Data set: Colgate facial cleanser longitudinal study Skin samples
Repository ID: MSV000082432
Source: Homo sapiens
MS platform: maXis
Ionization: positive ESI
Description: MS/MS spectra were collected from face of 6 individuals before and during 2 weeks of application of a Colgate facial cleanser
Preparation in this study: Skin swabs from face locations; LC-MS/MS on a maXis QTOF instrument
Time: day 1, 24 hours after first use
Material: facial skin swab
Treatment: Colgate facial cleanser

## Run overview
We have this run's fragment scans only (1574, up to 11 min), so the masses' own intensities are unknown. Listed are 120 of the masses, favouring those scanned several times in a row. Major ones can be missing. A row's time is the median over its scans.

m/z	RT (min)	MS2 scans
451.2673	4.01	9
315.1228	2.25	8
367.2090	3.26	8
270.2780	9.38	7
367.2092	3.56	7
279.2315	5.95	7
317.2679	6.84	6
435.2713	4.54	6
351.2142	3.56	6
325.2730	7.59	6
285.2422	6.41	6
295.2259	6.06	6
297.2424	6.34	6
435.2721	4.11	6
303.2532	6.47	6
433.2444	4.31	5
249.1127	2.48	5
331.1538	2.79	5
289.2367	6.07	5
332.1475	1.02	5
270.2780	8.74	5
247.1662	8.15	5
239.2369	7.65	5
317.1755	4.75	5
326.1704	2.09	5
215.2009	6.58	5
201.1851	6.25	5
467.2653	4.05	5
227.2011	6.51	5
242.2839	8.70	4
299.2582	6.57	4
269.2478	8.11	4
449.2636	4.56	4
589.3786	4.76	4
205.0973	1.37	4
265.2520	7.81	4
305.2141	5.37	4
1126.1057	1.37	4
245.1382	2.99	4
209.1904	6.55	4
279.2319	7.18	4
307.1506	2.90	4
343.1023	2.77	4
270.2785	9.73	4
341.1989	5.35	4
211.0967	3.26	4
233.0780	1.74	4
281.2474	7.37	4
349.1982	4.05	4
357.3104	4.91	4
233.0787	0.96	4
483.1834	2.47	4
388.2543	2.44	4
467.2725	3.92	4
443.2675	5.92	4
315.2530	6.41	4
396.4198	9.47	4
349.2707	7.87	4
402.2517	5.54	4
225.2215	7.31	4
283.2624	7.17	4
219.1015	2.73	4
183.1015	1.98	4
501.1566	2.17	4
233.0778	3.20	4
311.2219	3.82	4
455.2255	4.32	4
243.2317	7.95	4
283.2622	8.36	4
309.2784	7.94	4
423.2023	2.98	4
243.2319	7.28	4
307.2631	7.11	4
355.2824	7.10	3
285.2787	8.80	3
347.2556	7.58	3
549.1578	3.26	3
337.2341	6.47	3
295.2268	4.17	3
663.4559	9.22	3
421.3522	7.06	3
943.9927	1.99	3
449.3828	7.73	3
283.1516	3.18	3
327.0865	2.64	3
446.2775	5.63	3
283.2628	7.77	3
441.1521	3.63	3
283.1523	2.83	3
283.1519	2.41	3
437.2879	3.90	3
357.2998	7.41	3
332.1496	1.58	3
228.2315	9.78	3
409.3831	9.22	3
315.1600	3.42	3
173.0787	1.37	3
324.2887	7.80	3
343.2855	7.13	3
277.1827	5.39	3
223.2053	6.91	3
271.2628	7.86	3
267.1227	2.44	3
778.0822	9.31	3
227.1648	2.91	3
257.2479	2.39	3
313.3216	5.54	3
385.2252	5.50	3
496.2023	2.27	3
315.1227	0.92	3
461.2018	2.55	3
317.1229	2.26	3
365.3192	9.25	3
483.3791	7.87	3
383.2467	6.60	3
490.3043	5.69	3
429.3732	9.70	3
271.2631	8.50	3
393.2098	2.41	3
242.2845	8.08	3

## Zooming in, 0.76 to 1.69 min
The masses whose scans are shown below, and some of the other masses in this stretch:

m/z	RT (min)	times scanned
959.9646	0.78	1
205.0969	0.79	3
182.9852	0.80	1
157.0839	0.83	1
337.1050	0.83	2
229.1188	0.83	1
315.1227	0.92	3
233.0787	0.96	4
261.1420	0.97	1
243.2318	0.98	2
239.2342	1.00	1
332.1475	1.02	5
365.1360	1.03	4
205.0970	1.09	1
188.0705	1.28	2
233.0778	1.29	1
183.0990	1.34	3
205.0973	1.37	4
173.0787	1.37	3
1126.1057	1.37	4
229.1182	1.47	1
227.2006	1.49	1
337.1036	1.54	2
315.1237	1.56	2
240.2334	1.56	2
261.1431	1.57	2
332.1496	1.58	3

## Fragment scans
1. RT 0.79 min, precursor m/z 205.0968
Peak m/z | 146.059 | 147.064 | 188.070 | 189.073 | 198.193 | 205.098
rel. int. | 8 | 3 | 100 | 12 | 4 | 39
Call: Tentatively Tryptophan, NC(Cc1c[nH]c2ccccc12)C(=O)O or a related isomer (C11H12N2O2, [M+H]+). A better scan would help confirm this. (p = 0.69).
Annotated peaks:
  146.059 = C9H8NO+ (loss of C2H5NO)
  188.070 = C11H10NO2+ (loss of NH3)
  205.098 = precursor
Ranked candidates for C11H12N2O2 [M+H]+:
  Tryptophan, NC(Cc1c[nH]c2ccccc12)C(=O)O: 0.41
  none of these: 0.59

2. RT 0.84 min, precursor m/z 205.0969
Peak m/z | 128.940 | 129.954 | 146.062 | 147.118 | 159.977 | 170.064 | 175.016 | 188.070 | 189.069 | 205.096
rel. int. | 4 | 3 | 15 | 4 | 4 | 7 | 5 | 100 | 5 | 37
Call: C11H12N2O2, seen as [M+H]+. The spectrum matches Tryptophan, c1ccc2c(CC(N)C(=O)O)c[nH]c2c1 (MSI level 2). Could also be O=C(O)CNCc1c[nH]c2ccccc12.
Annotated peaks:
  188.070 = C11H10NO2+ (loss of NH3)
  205.096 = precursor

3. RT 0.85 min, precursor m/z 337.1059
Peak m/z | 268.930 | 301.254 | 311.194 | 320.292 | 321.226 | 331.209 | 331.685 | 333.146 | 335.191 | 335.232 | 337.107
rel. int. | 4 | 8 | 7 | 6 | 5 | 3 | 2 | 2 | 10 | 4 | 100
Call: Best ion formula, uncertain: C18H18NaO5+. This ion alone may not settle the call.

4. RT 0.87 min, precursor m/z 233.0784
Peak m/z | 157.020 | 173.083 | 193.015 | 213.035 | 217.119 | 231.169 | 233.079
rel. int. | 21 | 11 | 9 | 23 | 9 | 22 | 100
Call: Best ion formula, uncertain: C11H14NaO4+. A better scan would help confirm this.

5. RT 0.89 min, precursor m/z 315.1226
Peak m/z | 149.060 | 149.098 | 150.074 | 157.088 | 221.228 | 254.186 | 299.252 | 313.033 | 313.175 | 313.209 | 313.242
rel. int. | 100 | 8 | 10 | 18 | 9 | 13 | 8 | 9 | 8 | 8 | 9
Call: Likely formula C18H18O5 ([M+H]+, ion C18H19O5+). (p = 0.76).
Annotated peaks:
  149.060 = C9H9O2+ (loss of C9H10O3)

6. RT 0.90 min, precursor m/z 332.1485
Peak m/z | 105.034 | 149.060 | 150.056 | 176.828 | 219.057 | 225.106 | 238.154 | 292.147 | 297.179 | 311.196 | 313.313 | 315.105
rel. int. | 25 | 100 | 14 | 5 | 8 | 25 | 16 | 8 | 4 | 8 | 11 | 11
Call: Best ion formula, uncertain: C18H22NO5+. (p = 0.88).
Annotated peaks:
  105.034 = C7H5O+
  149.060 = C9H9O2+ (loss of C9H13NO3)
  150.056 = C8H8NO2+ (loss of C10H14O3)

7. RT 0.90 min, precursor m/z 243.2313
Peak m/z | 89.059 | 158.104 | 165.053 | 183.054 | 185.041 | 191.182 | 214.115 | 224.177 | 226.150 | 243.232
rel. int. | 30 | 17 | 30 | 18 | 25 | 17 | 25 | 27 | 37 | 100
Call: Best ion formula, uncertain: C15H31O2+. A better scan would help confirm this.

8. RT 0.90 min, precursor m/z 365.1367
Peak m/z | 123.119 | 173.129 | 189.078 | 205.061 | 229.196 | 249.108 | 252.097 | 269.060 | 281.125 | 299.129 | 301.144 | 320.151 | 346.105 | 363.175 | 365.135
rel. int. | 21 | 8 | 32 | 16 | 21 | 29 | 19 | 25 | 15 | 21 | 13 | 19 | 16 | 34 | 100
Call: Best ion formula, uncertain: C20H22NaO5+. This ion alone may not settle the call.

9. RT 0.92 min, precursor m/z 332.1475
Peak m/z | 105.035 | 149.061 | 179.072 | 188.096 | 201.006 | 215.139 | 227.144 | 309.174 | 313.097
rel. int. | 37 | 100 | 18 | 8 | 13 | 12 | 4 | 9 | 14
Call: The ion is C18H22NO5+. A better scan would help confirm this. Much of the strong signal is not assigned to this ion.

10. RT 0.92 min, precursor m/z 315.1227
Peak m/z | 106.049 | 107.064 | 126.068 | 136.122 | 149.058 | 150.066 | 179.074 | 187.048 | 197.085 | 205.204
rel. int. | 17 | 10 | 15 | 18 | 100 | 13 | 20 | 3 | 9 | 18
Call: Best ion formula, uncertain: C18H19O5+. (p = 0.59).
Annotated peaks:
  149.058 = C9H9O2+ (loss of C9H10O3)
Ranked candidates for C18H18O5 [M+H]+:
  Diethylene glycol dibenzoate, O=C(OCCOCCOC(=O)c1ccccc1)c1ccccc1: 0.11
  none of these: 0.89

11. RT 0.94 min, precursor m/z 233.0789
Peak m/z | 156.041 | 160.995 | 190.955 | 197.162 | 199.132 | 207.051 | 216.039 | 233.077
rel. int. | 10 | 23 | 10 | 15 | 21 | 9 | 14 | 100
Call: Best ion formula, uncertain: C11H14NaO4+. A better scan would help confirm this.

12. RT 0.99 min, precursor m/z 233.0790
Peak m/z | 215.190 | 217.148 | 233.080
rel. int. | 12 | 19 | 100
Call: Best ion formula, uncertain: C11H14NaO4+. A better scan would help confirm this.

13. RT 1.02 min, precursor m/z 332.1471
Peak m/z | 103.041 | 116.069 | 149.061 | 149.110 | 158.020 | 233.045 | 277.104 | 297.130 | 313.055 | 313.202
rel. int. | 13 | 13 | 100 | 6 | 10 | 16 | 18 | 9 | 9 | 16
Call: Best ion formula, uncertain: C18H22NO5+. A better scan would help confirm this. Much of the strong signal is not assigned to this ion.

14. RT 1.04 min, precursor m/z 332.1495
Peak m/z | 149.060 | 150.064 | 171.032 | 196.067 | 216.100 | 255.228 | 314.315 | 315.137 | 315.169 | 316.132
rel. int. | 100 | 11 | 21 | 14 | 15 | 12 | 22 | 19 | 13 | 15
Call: Best ion formula, uncertain: C18H22NO5+. A better scan would help confirm this. (p = 0.86).
Annotated peaks:
  149.060 = C9H9O2+ (loss of C9H13NO3)
  216.100 = C13H14NO2+ (loss of C5H8O3)

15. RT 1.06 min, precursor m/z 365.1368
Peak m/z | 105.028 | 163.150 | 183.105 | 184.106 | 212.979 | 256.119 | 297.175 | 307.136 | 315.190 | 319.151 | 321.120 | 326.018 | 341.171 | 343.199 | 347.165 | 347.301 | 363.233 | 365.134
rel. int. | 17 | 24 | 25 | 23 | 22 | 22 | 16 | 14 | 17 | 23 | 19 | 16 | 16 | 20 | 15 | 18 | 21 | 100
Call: Best ion formula, uncertain: C20H22NaO5+. This ion alone may not settle the call. Much of the strong signal is not assigned to this ion.

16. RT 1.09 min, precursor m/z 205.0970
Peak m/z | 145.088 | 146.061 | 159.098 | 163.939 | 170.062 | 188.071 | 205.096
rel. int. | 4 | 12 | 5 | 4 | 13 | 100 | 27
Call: Likely Tryptophan, NC(Cc1c[nH]c2ccccc12)C(=O)O (C11H12N2O2, [M+H]+). (p = 0.77).
Annotated peaks:
  146.061 = C9H8NO+ (loss of C2H5NO)
  188.071 = C11H10NO2+ (loss of NH3)
  205.096 = precursor
Ranked candidates for C11H12N2O2 [M+H]+:
  Tryptophan, NC(Cc1c[nH]c2ccccc12)C(=O)O: 0.77
  none of these: 0.23

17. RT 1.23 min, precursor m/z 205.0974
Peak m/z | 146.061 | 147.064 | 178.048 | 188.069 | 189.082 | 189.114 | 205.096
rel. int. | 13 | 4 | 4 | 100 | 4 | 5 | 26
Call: Likely Tryptophan, NC(Cc1c[nH]c2ccccc12)C(=O)O (C11H12N2O2, [M+H]+). (p = 0.80). Class: Indoles and derivatives.
Annotated peaks:
  146.061 = C9H8NO+ (loss of C2H5NO)
  188.069 = C11H10NO2+ (loss of NH3)
  205.096 = precursor
Ranked candidates for C11H12N2O2 [M+H]+:
  Tryptophan, NC(Cc1c[nH]c2ccccc12)C(=O)O: 0.80
  none of these: 0.20

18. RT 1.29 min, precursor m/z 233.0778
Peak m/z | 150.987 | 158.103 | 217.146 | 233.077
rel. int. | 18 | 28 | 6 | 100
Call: Best ion formula, uncertain: C11H14NaO4+. A better scan would help confirm this.

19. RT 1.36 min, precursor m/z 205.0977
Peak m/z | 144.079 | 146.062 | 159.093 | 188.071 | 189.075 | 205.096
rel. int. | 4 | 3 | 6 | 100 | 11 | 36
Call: Likely Tryptophan, NC(Cc1c[nH]c2ccccc12)C(=O)O (C11H12N2O2, [M+H]+). (p = 0.78). Class: Indoles and derivatives.
Annotated peaks:
  159.093 = C10H11N2+ tryptophan immonium
  188.071 = C11H10NO2+ (loss of NH3)
  205.096 = precursor
Ranked candidates for C11H12N2O2 [M+H]+:
  Tryptophan, NC(Cc1c[nH]c2ccccc12)C(=O)O: 0.78
  none of these: 0.22

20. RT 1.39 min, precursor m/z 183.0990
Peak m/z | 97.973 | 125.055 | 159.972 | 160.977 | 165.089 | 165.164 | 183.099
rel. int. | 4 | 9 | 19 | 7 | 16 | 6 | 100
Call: Best ion formula, uncertain: C6H11N6O+. A better scan would help confirm this.

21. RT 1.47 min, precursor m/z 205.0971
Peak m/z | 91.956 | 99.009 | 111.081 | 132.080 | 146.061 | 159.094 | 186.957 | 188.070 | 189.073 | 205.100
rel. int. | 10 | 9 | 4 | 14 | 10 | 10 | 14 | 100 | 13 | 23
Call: Likely Tryptophan, NC(Cc1c[nH]c2ccccc12)C(=O)O (C11H12N2O2, [M+H]+). (p = 0.75). Class: Indoles and derivatives.
Annotated peaks:
  111.081 = C7H11O+ (loss of C4H2N2O)
  132.080 = C9H10N+ (*Cc1c[nH]c2ccccc12)
  146.061 = C9H8NO+ (loss of C2H5NO)
  188.070 = C11H10NO2+ (loss of NH3)
Ranked candidates for C11H12N2O2 [M+H]+:
  Tryptophan, NC(Cc1c[nH]c2ccccc12)C(=O)O: 0.75
  none of these: 0.25

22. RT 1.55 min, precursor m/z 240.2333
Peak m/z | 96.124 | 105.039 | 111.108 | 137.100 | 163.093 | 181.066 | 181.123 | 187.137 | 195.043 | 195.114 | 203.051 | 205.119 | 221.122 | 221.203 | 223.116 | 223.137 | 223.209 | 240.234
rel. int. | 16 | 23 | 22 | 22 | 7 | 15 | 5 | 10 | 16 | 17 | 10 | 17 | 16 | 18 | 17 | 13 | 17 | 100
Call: Best ion formula, uncertain: C15H30NO+. A better scan would help confirm this. Much of the strong signal is not assigned to this ion.

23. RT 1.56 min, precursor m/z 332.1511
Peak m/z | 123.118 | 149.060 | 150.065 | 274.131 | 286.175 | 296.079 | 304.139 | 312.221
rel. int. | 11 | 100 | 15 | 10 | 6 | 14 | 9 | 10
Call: Best ion formula, uncertain: C18H22NO5+. A better scan would help confirm this. (p = 0.82).
Annotated peaks:
  149.060 = C9H9O2+ (loss of C9H13NO3)
Ranked candidates for C18H18O5 [M+NH4]+:
  Diethylene glycol dibenzoate, O=C(OCCOCCOC(=O)c1ccccc1)c1ccccc1: 0.29
  none of these: 0.71

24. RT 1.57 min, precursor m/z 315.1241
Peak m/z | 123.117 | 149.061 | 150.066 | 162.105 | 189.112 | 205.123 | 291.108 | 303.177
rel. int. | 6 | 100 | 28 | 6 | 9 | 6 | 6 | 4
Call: Tentatively Diethylene glycol dibenzoate, O=C(OCCOCCOC(=O)c1ccccc1)c1ccccc1 (C18H18O5, [M+H]+). A better scan would help confirm this. (p = 0.63).
Annotated peaks:
  149.061 = C9H9O2+ (loss of C9H10O3)
Ranked candidates for C18H18O5 [M+H]+:
  Diethylene glycol dibenzoate, O=C(OCCOCCOC(=O)c1ccccc1)c1ccccc1: 0.63
  none of these: 0.37

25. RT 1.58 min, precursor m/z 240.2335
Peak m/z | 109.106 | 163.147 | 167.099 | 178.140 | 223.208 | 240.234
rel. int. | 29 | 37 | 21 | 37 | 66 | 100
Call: Best ion formula, uncertain: C15H30NO+. A better scan would help confirm this.

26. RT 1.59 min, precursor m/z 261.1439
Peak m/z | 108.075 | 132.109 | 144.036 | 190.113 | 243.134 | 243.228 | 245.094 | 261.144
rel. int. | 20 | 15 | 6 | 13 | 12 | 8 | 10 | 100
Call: The ion is C11H21N2O5+. A better scan would help confirm this.

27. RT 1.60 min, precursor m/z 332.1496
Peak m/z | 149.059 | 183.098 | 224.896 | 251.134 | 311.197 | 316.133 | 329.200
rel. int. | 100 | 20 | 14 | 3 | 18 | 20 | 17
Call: Best ion formula, uncertain: C18H22NO5+. (p = 0.73).
Annotated peaks:
  149.059 = C9H9O2+ (loss of C9H13NO3)

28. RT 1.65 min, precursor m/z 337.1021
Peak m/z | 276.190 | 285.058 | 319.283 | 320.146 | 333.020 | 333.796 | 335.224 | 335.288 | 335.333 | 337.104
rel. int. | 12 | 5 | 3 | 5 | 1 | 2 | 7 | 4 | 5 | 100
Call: Best ion formula, uncertain: C18H18NaO5+. This ion alone may not settle the call.

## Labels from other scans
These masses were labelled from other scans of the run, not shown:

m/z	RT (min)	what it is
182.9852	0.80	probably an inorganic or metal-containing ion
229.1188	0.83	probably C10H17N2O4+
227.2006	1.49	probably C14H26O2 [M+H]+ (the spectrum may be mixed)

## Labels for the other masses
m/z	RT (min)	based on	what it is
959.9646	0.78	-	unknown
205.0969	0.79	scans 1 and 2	putatively Tryptophan or an isomer, C11H12N2O2 [M+H]+
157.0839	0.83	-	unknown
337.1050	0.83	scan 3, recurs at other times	tentatively C18H18NaO5+ (perhaps background, or a peak's tail)
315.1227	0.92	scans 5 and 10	probably C18H18O5 [M+H]+
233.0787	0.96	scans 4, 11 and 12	tentatively C11H14NaO4+
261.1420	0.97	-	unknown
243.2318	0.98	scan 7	tentatively C15H31O2+
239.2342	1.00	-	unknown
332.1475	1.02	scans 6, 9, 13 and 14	tentatively C18H22NO5+
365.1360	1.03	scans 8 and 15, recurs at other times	tentatively C20H22NaO5+ (perhaps background, or a peak's tail)
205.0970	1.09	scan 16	likely Tryptophan, C11H12N2O2 [M+H]+
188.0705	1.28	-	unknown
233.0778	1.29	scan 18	tentatively C11H14NaO4+
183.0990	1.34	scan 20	tentatively C6H11N6O+
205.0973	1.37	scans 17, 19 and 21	likely Tryptophan, C11H12N2O2 [M+H]+
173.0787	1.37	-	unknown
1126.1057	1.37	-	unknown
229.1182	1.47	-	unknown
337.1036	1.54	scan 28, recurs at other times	tentatively C18H18NaO5+ (perhaps background, or a peak's tail)
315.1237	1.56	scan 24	tentatively Diethylene glycol dibenzoate, C18H18O5 [M+H]+, usually a lab contaminant
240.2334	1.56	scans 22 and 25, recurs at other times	tentatively C15H30NO+ (the spectrum may be mixed) (perhaps background, or a peak's tail)
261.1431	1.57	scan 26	probably C11H21N2O5+
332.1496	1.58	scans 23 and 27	tentatively C18H22NO5+